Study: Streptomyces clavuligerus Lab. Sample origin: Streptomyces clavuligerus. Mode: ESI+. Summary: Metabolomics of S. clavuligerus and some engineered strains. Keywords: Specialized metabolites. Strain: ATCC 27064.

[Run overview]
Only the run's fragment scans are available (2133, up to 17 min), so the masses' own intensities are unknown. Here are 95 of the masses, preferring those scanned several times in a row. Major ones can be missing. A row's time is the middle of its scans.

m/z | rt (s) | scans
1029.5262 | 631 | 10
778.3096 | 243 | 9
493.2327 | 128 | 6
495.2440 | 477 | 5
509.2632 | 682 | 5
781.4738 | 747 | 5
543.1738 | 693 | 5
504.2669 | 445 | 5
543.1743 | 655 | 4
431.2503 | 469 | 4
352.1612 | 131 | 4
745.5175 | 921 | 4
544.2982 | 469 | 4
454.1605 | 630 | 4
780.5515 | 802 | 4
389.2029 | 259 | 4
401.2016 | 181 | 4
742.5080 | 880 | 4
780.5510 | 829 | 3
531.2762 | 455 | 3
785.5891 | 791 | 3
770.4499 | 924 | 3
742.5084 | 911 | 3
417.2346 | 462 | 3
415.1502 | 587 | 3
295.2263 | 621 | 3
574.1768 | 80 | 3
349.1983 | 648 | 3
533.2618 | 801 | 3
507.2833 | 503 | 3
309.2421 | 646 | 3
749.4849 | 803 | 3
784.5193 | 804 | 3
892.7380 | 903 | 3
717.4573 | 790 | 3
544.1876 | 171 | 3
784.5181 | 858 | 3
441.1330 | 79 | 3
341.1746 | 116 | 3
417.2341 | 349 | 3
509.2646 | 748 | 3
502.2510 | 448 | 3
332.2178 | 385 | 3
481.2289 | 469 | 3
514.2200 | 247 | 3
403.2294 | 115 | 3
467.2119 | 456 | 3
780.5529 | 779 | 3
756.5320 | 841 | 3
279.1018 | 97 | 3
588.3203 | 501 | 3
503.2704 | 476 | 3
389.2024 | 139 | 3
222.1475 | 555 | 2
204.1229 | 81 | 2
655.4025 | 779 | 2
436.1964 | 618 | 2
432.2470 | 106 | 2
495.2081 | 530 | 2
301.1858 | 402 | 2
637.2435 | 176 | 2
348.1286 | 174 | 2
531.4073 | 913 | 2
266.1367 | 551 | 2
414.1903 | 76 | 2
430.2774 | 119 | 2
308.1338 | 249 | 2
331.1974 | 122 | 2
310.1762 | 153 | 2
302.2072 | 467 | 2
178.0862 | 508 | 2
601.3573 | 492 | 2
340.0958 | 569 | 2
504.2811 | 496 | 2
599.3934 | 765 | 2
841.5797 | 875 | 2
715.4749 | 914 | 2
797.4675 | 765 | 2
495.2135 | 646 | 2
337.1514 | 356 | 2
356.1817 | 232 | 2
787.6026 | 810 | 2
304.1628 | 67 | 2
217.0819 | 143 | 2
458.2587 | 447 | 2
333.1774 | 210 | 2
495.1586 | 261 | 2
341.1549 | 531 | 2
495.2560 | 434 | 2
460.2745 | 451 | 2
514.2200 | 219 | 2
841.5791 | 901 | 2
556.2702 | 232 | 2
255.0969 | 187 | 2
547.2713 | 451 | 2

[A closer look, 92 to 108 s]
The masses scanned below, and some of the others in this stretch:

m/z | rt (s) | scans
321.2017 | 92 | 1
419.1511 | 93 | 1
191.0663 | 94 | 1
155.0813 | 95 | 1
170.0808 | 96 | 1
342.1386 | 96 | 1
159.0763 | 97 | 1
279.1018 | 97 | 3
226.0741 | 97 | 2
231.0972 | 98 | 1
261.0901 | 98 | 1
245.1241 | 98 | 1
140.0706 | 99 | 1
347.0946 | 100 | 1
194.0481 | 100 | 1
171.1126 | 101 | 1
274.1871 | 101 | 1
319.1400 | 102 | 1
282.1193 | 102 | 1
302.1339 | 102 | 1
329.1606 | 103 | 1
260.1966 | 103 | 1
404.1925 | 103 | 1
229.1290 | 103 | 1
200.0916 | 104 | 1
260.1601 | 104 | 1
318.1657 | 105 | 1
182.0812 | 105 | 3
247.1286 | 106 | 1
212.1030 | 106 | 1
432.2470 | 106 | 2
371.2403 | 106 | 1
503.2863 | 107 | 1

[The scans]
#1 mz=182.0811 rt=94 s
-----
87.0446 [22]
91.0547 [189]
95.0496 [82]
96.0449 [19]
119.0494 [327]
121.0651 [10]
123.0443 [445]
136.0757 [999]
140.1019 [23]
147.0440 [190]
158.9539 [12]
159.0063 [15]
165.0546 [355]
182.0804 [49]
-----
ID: Composition C9H12NO3+; not identified further. Class: Carboxylic acids and derivatives.
Fragment ions: 91.0547 C7H7+ (C2H5NO3 lost) | 95.0496 C6H7O+ (C3H5NO2 lost) | 119.0494 C8H7O+ (CH5NO2 lost) | 123.0443 C7H7O2+ (C2H5NO lost) | 136.0757 C8H10NO+ (CH2O2 lost) | 147.0440 C9H7O2+ (H2O + NH3 lost) | 165.0546 C9H9O3+ (NH3 lost) | 182.0804 precursor

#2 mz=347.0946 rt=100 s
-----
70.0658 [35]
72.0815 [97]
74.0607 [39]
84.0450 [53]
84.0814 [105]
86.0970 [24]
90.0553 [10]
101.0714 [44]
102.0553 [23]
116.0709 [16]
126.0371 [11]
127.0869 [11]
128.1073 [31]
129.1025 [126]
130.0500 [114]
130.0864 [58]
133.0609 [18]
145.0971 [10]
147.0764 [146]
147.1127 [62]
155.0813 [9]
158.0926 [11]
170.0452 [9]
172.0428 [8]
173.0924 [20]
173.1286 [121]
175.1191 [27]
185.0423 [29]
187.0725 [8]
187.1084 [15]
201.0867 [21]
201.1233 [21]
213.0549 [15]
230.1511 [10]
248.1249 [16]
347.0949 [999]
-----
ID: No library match. No confident formula. Precursor loses C6H10O5 to 185.0423. By mass alone: 173.0924 C7H13N2O3+, 170.0452 C7H8NO4+, 158.0926 C6H12N3O2+, 147.0764 C5H11N2O3+, 145.0971 C6H13N2O2+, 130.0864 C6H12NO2+, 130.0500 C5H8NO3+, 129.1025 C6H13N2O+, 128.1073 C7H14NO+, 127.0869 C6H11N2O+, 116.0709 C5H10NO2+, 102.0553 C4H8NO2+, 101.0714 C4H9N2O+, 90.0553 C3H8NO2+, 86.0970 C5H12N+, 84.0814 C5H10N+, 84.0450 C4H6NO+, 74.0607 C3H8NO+, 70.0658 C4H8N+. Possible markers: 86.0970 (leucine or isoleucine immonium), 84.0814 (lysine or pipecolate immonium), 84.0450 (glutamate or glutamine fragment).

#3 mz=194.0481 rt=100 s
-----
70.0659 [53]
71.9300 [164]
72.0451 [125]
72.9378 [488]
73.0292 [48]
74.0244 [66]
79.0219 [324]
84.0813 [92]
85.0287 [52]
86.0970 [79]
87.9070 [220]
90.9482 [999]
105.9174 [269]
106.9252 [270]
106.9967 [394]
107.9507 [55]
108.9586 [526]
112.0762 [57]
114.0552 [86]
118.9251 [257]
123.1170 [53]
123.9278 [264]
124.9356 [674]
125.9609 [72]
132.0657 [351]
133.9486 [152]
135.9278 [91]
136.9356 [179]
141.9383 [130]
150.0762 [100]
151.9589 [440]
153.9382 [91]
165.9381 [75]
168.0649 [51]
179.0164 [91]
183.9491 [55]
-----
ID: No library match. No confident formula. By mass alone: 132.0657 C5H10NO3+, 114.0552 C5H8NO2+, 112.0762 C6H10NO+, 86.0970 C5H12N+, 85.0287 C4H5O2+, 84.0813 C5H10N+.

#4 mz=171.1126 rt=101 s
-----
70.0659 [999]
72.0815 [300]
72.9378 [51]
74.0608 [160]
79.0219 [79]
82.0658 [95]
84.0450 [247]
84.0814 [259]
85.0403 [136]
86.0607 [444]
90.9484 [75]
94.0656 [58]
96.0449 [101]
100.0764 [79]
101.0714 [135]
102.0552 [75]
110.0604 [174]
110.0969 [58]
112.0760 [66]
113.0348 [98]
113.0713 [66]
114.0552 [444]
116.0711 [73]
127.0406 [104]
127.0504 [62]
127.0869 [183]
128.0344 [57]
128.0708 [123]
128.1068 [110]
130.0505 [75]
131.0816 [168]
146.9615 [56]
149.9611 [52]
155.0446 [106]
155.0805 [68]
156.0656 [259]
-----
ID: Composition C8H15N2O2+; not identified further.
Fragment ions: 70.0659 C4H8N+ | 72.0815 C4H10N+ (C4H5NO2 lost) | 74.0608 C3H8NO+ (C5H7NO lost) | 82.0658 C5H8N+ (C3H7NO2 lost) | 84.0450 C4H6NO+ (C4H9NO lost) | 84.0814 C5H10N+ (C3H5NO2 lost) | 85.0403 C3H5N2O+ (C5H10O lost) | 86.0607 C4H8NO+ (C4H7NO lost) | 94.0656 C6H8N+ (C2H7NO2 lost) | 96.0449 C5H6NO+ (C3H9NO lost) | 100.0764 C5H10NO+ (C3H5NO lost) | 101.0714 C4H9N2O+ (C4H6O lost) | 102.0552 C4H8NO2+ (C4H7N lost) | 110.0604 C6H8NO+ (C2H7NO lost) | 110.0969 C7H12N+ (CH3NO2 lost) | 112.0760 C6H10NO+ (C2H5NO lost) | 113.0348 C4H5N2O2+ (C4H10 lost) | 113.0713 C5H9N2O+ (C3H6O lost) | 114.0552 C5H8NO2+ (C3H7N lost) | 116.0711 C5H10NO2+ (C3H5N lost) | 127.0504 C5H7N2O2+ (C3H8 lost) | 127.0869 C6H11N2O+ (C2H4O lost) | 128.0708 C6H10NO2+ (C2H5N lost) | 128.1068 C7H14NO+ (HNCO lost) | 131.0816 C5H11N2O2+ (C3H4 lost)

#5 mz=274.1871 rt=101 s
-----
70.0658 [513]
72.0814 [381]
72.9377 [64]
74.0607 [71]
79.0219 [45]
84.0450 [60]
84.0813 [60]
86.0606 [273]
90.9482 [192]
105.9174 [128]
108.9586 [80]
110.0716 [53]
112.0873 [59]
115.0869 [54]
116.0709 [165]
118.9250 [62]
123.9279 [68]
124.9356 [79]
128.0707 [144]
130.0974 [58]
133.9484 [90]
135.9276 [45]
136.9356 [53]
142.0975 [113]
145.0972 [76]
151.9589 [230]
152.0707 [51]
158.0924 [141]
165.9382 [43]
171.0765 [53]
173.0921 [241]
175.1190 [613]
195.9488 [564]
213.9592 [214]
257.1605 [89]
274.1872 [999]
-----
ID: Likely formula C11H23N5O3 ([M+H]+, ion C11H24N5O3+). Class: Carboxylic acids and derivatives.
Fragment ions: 70.0658 C4H8N+ | 72.0814 C4H10N+ | 74.0607 C3H8NO+ | 84.0450 C4H6NO+ | 84.0813 C5H10N+ | 86.0606 C4H8NO+ | 110.0716 C5H8N3+ | 112.0873 C5H10N3+ | 115.0869 C5H11N2O+ | 116.0709 C5H10NO2+ | 128.0707 C6H10NO2+ | 130.0974 C5H12N3O+ | 142.0975 C6H12N3O+ | 145.0972 C6H13N2O2+ | 152.0707 C8H10NO2+ | 158.0924 C6H12N3O2+ | 171.0765 C7H11N2O3+ | 173.0921 C7H13N2O3+ | 175.1190 C6H15N4O2+ (C5H9NO lost) | 257.1605 C11H21N4O3+ (NH3 lost) | 274.1872 precursor

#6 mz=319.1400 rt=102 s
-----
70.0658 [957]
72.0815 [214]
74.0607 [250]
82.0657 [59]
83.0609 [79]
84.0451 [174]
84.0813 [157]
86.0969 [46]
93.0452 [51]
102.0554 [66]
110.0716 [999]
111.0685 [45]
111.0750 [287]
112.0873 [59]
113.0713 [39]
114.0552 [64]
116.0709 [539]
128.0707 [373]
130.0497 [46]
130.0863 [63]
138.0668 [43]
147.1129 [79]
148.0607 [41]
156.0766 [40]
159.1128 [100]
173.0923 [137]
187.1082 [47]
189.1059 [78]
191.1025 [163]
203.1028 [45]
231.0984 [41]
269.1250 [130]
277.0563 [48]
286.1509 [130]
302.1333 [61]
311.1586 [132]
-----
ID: Likely formula C15H18N4O4 ([M+H]+, ion C15H19N4O4+). Class: Carboxylic acids and derivatives.
Fragment ions: 70.0658 C4H8N+ | 72.0815 C4H10N+ | 74.0607 C3H8NO+ | 82.0657 C5H8N+ | 83.0609 C4H7N2+ | 84.0451 C4H6NO+ | 84.0813 C5H10N+ | 86.0969 C5H12N+ | 93.0452 C5H5N2+ | 102.0554 C4H8NO2+ | 110.0716 C5H8N3+ | 112.0873 C5H10N3+ | 114.0552 C5H8NO2+ | 116.0709 C5H10NO2+ | 128.0707 C6H10NO2+ | 130.0497 C5H8NO3+ | 130.0863 C6H12NO2+ | 138.0668 C6H8N3O+ | 148.0607 C5H10NO4+ | 159.1128 C7H15N2O2+ | 173.0923 C7H13N2O3+ | 187.1082 C8H15N2O3+ | 191.1025 C7H15N2O4+ | 203.1028 C8H15N2O4+ | 269.1250 C11H17N4O4+ (C4H2 lost)

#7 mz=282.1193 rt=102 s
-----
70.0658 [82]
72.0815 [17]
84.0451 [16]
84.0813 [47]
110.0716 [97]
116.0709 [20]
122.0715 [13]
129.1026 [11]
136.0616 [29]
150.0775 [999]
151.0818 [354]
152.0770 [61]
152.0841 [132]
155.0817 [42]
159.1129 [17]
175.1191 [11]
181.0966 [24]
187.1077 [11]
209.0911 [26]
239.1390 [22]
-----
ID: Composition C11H16N5O4+; not identified further. Class: Purine nucleosides.
Fragment ions: 70.0658 C4H8N+ | 84.0813 C5H10N+ | 110.0716 C5H8N3+ | 150.0775 C6H8N5+ | 155.0817 C7H11N2O2+

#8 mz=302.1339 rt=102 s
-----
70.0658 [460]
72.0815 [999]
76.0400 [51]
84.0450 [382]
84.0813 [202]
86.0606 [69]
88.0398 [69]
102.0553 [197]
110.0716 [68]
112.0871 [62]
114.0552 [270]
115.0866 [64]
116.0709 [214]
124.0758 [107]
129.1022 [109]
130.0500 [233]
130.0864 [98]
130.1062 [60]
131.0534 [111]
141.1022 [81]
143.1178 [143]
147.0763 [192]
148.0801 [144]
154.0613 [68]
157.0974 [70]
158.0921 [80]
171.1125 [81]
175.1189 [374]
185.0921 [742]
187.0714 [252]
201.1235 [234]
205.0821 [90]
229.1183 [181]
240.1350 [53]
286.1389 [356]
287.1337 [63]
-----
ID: Likely formula C12H19N3O6 ([M+H]+, ion C12H20N3O6+).
Fragment ions: 70.0658 C4H8N+ | 72.0815 C4H10N+ | 76.0400 C2H6NO2+ | 84.0450 C4H6NO+ | 84.0813 C5H10N+ | 86.0606 C4H8NO+ | 88.0398 C3H6NO2+ | 102.0553 C4H8NO2+ | 110.0716 C5H8N3+ | 112.0871 C5H10N3+ | 114.0552 C5H8NO2+ | 115.0866 C5H11N2O+ | 116.0709 C5H10NO2+ | 124.0758 C7H10NO+ | 129.1022 C6H13N2O+ | 130.0500 C5H8NO3+ | 130.0864 C6H12NO2+ | 141.1022 C7H13N2O+ | 143.1178 C7H15N2O+ | 147.0763 C5H11N2O3+ | 154.0613 C6H8N3O2+ | 157.0974 C7H13N2O2+ | 158.0921 C6H12N3O2+ | 171.1125 C8H15N2O2+ | 185.0921 C8H13N2O3+ | 187.0714 C7H11N2O4+ | 201.1235 C9H17N2O3+ | 205.0821 C7H13N2O5+ (C5H7NO lost) | 229.1183 C10H17N2O4+ (C2H3NO2 lost) | 240.1350 C11H18N3O3+ (CH2O3 lost)

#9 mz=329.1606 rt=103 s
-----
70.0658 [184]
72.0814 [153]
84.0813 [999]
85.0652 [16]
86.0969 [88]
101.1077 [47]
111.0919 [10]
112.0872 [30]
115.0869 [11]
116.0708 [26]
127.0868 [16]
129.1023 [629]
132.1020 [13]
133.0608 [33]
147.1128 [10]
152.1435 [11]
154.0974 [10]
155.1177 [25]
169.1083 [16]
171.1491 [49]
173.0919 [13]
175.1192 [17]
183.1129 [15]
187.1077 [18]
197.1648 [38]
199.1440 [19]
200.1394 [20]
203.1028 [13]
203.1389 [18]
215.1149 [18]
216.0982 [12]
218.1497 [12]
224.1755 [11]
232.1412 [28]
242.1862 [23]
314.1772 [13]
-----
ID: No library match. Formula candidates: C17H21N4O3+, score 0.56. Top candidate: [M+H]+ of C17H20N4O3. Assuming C17H21N4O3+: peaks explained: 129.1023 C6H13N2O+, 101.1077 C5H13N2+, 86.0969 C5H12N+, 84.0813 C5H10N+, 72.0814 C4H10N+, 70.0658 C4H8N+.

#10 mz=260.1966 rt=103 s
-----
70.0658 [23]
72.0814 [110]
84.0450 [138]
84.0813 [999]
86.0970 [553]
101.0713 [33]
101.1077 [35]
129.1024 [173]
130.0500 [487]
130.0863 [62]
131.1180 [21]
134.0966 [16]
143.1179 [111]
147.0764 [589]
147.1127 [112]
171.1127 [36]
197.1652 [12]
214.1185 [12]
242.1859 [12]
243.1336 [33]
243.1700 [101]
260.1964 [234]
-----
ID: Likely formula C12H25N3O3 ([M+H]+, ion C12H26N3O3+).
Fragment ions: 72.0814 C4H10N+ | 84.0450 C4H6NO+ | 84.0813 C5H10N+ | 86.0970 C5H12N+ | 129.1024 C6H13N2O+ | 130.0500 C5H8NO3+ | 130.0863 C6H12NO2+ | 143.1179 C7H15N2O+ | 147.0764 C5H11N2O3+ | 147.1127 C6H15N2O2+ | 243.1700 C12H23N2O3+ (NH3 lost) | 260.1964 precursor
Possible structures for C12H25N3O3 [M+H]+ (probability): 0.09 Lysyl-Isoleucine, CCC(C)C(NC(=O)C(N)CCCCN)C(=O)O | 0.05 isoleucyl-lysine, CCC(C)C(N)C(=O)NC(CCCCN)C(=O)O | 0.05 H-Lys-Leu-OH, CC(C)CC(NC(=O)C(N)CCCCN)C(=O)O | 0.03 6-amino-2-(2-aminohexanoylamino)hexanoic acid, CCCCC(N)C(=O)NC(CCCCN)C(=O)O | 0.78 something else

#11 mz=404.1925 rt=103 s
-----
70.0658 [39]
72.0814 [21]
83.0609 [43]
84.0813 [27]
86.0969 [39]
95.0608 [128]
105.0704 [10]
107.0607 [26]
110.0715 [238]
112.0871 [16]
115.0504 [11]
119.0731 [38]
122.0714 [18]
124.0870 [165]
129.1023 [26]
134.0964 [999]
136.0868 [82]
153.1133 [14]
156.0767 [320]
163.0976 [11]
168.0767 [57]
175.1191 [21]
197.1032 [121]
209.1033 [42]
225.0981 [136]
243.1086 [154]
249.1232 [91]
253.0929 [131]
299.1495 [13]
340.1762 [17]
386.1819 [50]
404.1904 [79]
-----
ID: [M+H]+ of C19H25N5O5; a weak lead is CNC(Cc1ccccc1)C(=O)NC(CNC(Cc1c[nH]cn1)C(=O)O)C(=O)O or something close to it.
Fragment ions: 83.0609 C4H7N2+ | 95.0608 C5H7N2+ | 110.0715 C5H8N3+ | 124.0870 C6H10N3+ | 134.0964 C9H12N+ | 136.0868 C7H10N3+ | 156.0767 C6H10N3O2+ | 168.0767 C7H10N3O2+ | 197.1032 C8H13N4O2+ | 209.1033 C9H13N4O2+ | 225.0981 C9H13N4O3+ | 243.1086 C9H15N4O4+ | 249.1232 C13H17N2O3+ | 253.0929 C10H13N4O4+ | 404.1904 precursor

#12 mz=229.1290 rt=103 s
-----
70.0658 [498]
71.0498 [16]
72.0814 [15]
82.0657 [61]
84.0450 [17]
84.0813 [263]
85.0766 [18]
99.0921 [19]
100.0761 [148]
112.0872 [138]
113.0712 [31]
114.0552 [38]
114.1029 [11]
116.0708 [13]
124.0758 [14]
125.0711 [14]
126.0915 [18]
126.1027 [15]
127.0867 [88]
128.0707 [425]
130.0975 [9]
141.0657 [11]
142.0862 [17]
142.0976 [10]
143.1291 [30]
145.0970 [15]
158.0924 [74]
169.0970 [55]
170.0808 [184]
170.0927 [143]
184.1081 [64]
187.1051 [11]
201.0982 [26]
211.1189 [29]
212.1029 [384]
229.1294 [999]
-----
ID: Likely formula C9H16N4O3 ([M+H]+, ion C9H17N4O3+). Class: Carboxylic acids and derivatives.
Fragment ions: 70.0658 C4H8N+ | 82.0657 C5H8N+ | 84.0813 C5H10N+ | 100.0761 C5H10NO+ | 112.0872 C5H10N3+ | 113.0712 C5H9N2O+ | 114.0552 C5H8NO2+ | 127.0867 C6H11N2O+ | 128.0707 C6H10NO2+ | 143.1291 C6H15N4+ (C3H2O3 lost) | 158.0924 C6H12N3O2+ (C3H5NO lost) | 169.0970 C8H13N2O2+ (CH4N2O lost) | 170.0808 C8H12NO3+ (CH5N3 lost) | 170.0927 C7H12N3O2+ (C2H5NO lost) | 184.1081 C8H14N3O2+ (CH3NO lost) | 201.0982 C7H13N4O3+ (C2H4 lost) | 211.1189 C9H15N4O2+ (H2O lost) | 212.1029 C9H14N3O3+ (NH3 lost) | 229.1294 precursor

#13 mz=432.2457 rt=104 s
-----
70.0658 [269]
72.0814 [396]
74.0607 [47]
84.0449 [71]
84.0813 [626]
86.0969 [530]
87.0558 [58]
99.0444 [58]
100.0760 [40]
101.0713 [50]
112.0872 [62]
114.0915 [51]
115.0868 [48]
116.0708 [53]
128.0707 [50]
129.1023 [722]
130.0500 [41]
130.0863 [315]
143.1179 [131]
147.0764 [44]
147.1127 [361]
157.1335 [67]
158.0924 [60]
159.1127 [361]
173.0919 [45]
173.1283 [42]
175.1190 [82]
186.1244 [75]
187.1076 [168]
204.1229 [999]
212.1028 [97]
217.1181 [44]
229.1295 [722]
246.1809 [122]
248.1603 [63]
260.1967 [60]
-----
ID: Best ion formula, uncertain: C18H34N5O7+. This spectrum alone may not be enough to confirm it.
Fragment ions: 70.0658 C4H8N+ | 72.0814 C4H10N+ | 74.0607 C3H8NO+ | 84.0449 C4H6NO+ | 84.0813 C5H10N+ | 86.0969 C5H12N+ | 87.0558 C3H7N2O+ | 99.0444 C5H7O2+ | 101.0713 C4H9N2O+ | 112.0872 C5H10N3+ | 114.0915 C6H12NO+ | 115.0868 C5H11N2O+ | 116.0708 C5H10NO2+ | 128.0707 C6H10NO2+ | 129.1023 C6H13N2O+ | 130.0500 C5H8NO3+ | 130.0863 C6H12NO2+ | 143.1179 C7H15N2O+ | 147.0764 C5H11N2O3+ | 147.1127 C6H15N2O2+ | 157.1335 C8H17N2O+ | 158.0924 C6H12N3O2+ | 159.1127 C7H15N2O2+ | 173.0919 C7H13N2O3+ | 173.1283 C8H17N2O2+ | 175.1190 C6H15N4O2+ | 186.1244 C8H16N3O2+ | 187.1076 C8H15N2O3+ | 204.1229 C9H18NO4+ | 212.1028 C9H14N3O3+ | 217.1181 C9H17N2O4+ | 229.1295 C9H17N4O3+ | 246.1809 C11H24N3O3+ | 248.1603 C10H22N3O4+ | 260.1967 C12H26N3O3+

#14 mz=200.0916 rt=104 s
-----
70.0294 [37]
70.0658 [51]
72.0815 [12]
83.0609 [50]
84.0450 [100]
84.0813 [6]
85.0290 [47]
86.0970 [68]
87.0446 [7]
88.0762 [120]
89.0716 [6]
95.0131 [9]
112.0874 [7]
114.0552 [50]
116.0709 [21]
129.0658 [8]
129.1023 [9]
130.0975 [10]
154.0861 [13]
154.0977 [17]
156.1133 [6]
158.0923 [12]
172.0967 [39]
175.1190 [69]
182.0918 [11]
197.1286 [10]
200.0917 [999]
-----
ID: Composition C9H14NO4+; not identified further.
Fragment ions: 70.0294 C3H4NO+ | 70.0658 C4H8N+ | 72.0815 C4H10N+ | 84.0450 C4H6NO+ | 84.0813 C5H10N+ | 85.0290 C4H5O2+ | 86.0970 C5H12N+ | 87.0446 C4H7O2+ | 88.0762 C4H10NO+ | 95.0131 C5H3O2+ | 114.0552 C5H8NO2+ (C4H6O2 lost) | 116.0709 C5H10NO2+ (C4H4O2 lost) | 154.0861 C8H12NO2+ (CH2O2 lost) | 172.0967 C8H14NO3+ (CO lost) | 200.0917 precursor

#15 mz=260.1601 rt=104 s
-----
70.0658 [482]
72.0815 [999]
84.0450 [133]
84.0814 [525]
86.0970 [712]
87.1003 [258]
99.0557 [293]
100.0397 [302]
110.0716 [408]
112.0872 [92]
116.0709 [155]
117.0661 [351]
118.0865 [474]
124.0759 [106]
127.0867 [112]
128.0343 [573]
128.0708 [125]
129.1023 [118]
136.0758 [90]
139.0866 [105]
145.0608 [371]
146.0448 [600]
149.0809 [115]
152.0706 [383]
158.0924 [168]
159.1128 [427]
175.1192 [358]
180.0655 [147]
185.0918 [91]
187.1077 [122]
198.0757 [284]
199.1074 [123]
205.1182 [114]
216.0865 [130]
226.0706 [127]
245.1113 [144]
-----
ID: Best ion formula, uncertain: C11H22N3O4+. Another ion of the same compound would help confirm this.
Fragment ions: 70.0658 C4H8N+ | 72.0815 C4H10N+ | 84.0450 C4H6NO+ | 84.0814 C5H10N+ | 86.0970 C5H12N+ | 99.0557 C4H7N2O+ | 100.0397 C4H6NO2+ | 110.0716 C5H8N3+ | 112.0872 C5H10N3+ | 116.0709 C5H10NO2+ | 117.0661 C4H9N2O2+ | 118.0865 C5H12NO2+ | 124.0759 C7H10NO+ | 127.0867 C6H11N2O+ | 128.0343 C5H6NO3+ | 128.0708 C6H10NO2+ | 129.1023 C6H13N2O+ | 136.0758 C8H10NO+ | 139.0866 C7H11N2O+ | 145.0608 C5H9N2O3+ | 146.0448 C5H8NO4+ | 149.0809 C6H13O4+ | 152.0706 C8H10NO2+ | 158.0924 C6H12N3O2+ | 159.1128 C7H15N2O2+ | 185.0918 C8H13N2O3+ (C3H9NO lost) | 187.1077 C8H15N2O3+ (C3H7NO lost) | 199.1074 C9H15N2O3+ (C2H7NO lost) | 205.1182 C8H17N2O4+ (C3H5N lost)

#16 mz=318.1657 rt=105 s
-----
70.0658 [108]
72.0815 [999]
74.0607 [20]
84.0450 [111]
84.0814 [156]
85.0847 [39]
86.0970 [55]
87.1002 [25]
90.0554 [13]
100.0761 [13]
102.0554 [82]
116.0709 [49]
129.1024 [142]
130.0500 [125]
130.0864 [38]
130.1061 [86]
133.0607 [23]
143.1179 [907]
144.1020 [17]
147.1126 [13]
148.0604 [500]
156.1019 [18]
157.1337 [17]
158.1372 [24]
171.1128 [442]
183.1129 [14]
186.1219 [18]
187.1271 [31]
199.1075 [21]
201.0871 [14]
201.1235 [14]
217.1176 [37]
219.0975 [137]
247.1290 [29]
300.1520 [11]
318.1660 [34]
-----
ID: Likely formula C13H23N3O6 ([M+H]+, ion C13H24N3O6+). Class: Polypeptides.
Fragment ions: 70.0658 C4H8N+ | 72.0815 C4H10N+ | 84.0450 C4H6NO+ | 84.0814 C5H10N+ | 86.0970 C5H12N+ | 102.0554 C4H8NO2+ | 116.0709 C5H10NO2+ | 129.1024 C6H13N2O+ | 130.0500 C5H8NO3+ | 143.1179 C7H15N2O+ | 148.0604 C5H10NO4+ | 171.1128 C8H15N2O2+ | 219.0975 C8H15N2O5+ (C5H9NO lost) | 318.1660 precursor

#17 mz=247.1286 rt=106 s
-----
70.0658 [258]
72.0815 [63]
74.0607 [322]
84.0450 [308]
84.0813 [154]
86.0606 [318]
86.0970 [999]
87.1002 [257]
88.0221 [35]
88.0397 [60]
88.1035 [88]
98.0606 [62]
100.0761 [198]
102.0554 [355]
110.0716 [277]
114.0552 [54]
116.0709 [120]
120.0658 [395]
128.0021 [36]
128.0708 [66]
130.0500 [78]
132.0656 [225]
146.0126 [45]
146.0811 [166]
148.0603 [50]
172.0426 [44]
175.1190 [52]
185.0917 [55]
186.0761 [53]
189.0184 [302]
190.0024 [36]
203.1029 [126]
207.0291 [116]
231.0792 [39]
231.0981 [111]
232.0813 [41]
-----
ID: Likely formula C10H18N2O5 ([M+H]+, ion C10H19N2O5+).
Fragment ions: 70.0658 C4H8N+ | 72.0815 C4H10N+ | 74.0607 C3H8NO+ | 84.0450 C4H6NO+ | 84.0813 C5H10N+ | 86.0606 C4H8NO+ | 86.0970 C5H12N+ | 88.0397 C3H6NO2+ | 98.0606 C5H8NO+ | 100.0761 C5H10NO+ | 102.0554 C4H8NO2+ | 114.0552 C5H8NO2+ | 116.0709 C5H10NO2+ | 120.0658 C4H10NO3+ | 128.0708 C6H10NO2+ | 130.0500 C5H8NO3+ | 132.0656 C5H10NO3+ | 146.0811 C6H12NO3+ | 148.0603 C5H10NO4+ (C5H9NO lost) | 185.0917 C8H13N2O3+ (C2H6O2 lost) | 186.0761 C8H12NO4+ (C2H7NO lost) | 203.1029 C8H15N2O4+ (C2H4O lost) | 231.0981 C9H15N2O5+ (CH4 lost)

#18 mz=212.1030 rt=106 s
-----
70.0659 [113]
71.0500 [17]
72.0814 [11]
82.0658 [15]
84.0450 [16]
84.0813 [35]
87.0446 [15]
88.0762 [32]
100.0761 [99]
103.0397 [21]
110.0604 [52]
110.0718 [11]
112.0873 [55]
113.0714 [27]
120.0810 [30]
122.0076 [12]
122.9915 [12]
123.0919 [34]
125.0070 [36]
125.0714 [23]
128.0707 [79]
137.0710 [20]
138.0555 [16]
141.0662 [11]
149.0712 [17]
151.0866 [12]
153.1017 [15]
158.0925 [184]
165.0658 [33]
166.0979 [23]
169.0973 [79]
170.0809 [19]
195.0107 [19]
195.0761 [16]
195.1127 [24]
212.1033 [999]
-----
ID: Appears at about the same time as scan 12, and together they fit one molecule, C9H16N4O3, as [M+H]+ there and [M+H-NH3]+ here. That would make the ion C9H14N3O3+.
Fragment ions: 70.0659 C4H8N+ | 71.0500 C4H7O+ | 72.0814 C4H10N+ | 82.0658 C5H8N+ | 84.0450 C4H6NO+ | 84.0813 C5H10N+ | 87.0446 C4H7O2+ | 88.0762 C4H10NO+ | 100.0761 C5H10NO+ | 103.0397 C4H7O3+ | 110.0604 C6H8NO+ | 110.0718 C5H8N3+ | 112.0873 C5H10N3+ | 113.0714 C5H9N2O+ (C4H5NO2 lost) | 120.0810 C8H10N+ (CH4N2O3 lost) | 123.0919 C7H11N2+ (C2H3NO3 lost) | 125.0714 C6H9N2O+ (C3H5NO2 lost) | 128.0707 C6H10NO2+ (C3H4N2O lost) | 137.0710 C7H9N2O+ (C2H5NO2 lost) | 138.0555 C7H8NO2+ (C2H6N2O lost) | 141.0662 C6H9N2O2+ (C3H5NO lost) | 149.0712 C8H9N2O+ (CH5NO2 lost) | 151.0866 C8H11N2O+ (CH3NO2 lost) | 153.1017 C8H13N2O+ (CHNO2 lost) | 158.0925 C6H12N3O2+ (C3H2O lost) | 165.0658 C8H9N2O2+ (CH5NO lost) | 166.0979 C8H12N3O+ (CH2O2 lost) | 169.0973 C8H13N2O2+ (HNCO lost) | 170.0809 C8H12NO3+ (CH2N2 lost) | 195.0761 C9H11N2O3+ (NH3 lost) | 212.1033 precursor

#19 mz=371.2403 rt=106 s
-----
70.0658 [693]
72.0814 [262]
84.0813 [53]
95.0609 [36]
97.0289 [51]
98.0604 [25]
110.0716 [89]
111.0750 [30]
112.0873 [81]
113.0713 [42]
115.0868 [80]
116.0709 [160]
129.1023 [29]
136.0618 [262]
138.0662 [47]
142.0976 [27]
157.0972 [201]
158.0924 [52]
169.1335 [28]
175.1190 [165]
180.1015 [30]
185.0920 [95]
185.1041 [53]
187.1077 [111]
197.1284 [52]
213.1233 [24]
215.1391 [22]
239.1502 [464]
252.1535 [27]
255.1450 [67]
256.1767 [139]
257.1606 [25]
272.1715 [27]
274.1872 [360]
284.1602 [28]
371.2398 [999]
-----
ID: Likely formula C16H30N6O4 ([M+H]+, ion C16H31N6O4+).
Fragment ions: 70.0658 C4H8N+ | 72.0814 C4H10N+ | 84.0813 C5H10N+ | 95.0609 C5H7N2+ | 97.0289 C5H5O2+ | 110.0716 C5H8N3+ | 112.0873 C5H10N3+ | 113.0713 C5H9N2O+ | 115.0868 C5H11N2O+ | 116.0709 C5H10NO2+ | 129.1023 C6H13N2O+ | 136.0618 C5H6N5+ | 157.0972 C7H13N2O2+ | 158.0924 C6H12N3O2+ | 169.1335 C9H17N2O+ | 175.1190 C6H15N4O2+ | 180.1015 C10H14NO2+ | 185.0920 C8H13N2O3+ | 185.1041 C7H13N4O2+ | 187.1077 C8H15N2O3+ | 197.1284 C10H17N2O2+ | 239.1502 C11H19N4O2+ | 255.1450 C11H19N4O3+ | 256.1767 C11H22N5O2+ | 274.1872 C11H24N5O3+ (C5H7NO lost) | 284.1602 C13H22N3O4+ (C3H9N3 lost) | 371.2398 precursor

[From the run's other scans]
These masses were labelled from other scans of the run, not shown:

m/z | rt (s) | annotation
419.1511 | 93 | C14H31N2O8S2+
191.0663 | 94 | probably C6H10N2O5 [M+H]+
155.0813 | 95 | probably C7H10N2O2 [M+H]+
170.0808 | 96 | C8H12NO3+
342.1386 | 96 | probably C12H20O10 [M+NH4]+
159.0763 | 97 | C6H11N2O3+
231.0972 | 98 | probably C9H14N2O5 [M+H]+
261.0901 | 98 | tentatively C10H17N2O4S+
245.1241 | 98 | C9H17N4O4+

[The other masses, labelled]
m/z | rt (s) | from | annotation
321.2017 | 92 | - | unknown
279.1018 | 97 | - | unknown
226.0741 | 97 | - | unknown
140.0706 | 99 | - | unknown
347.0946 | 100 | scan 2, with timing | probably [M+Na]+ of the molecule that gives 342.1386 (C12H20O10)
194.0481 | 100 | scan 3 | unknown
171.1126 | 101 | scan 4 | C8H15N2O2+
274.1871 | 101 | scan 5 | probably C11H23N5O3 [M+H]+
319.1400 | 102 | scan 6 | probably C15H18N4O4 [M+H]+
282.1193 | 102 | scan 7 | C11H16N5O4+
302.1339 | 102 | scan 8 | probably C12H19N3O6 [M+H]+
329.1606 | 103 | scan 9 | unknown
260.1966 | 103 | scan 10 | probably C12H25N3O3 [M+H]+
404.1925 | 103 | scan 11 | tentatively CNC(Cc1ccccc1)C(=O)NC(CNC(Cc1c[nH]cn1)C(=O)O)C(=O)O or an isomer, C19H25N5O5 [M+H]+
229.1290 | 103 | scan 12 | probably C9H16N4O3 [M+H]+
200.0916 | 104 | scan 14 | C9H14NO4+
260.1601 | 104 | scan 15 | tentatively C11H22N3O4+
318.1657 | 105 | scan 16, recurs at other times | probably C13H23N3O6 [M+H]+ (perhaps background, or a peak's tail)
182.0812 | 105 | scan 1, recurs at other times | C9H12NO3+ (perhaps background, or a peak's tail)
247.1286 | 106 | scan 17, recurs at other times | probably C10H18N2O5 [M+H]+ (perhaps background, or a peak's tail)
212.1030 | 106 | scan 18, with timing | probably [M+H-NH3]+ of the molecule that gives 229.1290 (C9H16N4O3)
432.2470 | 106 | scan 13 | tentatively C18H34N5O7+
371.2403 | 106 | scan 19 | probably C16H30N6O4 [M+H]+
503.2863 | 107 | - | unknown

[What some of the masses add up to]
- At 96 s, 2 masses probably come from one molecule, C12H20O10: 342.1386 [M+NH4]+ and 347.0946 [M+Na]+.
- At 103 s, 2 masses probably come from one molecule, C9H16N4O3: 229.1290 [M+H]+ and 212.1030 [M+H-NH3]+.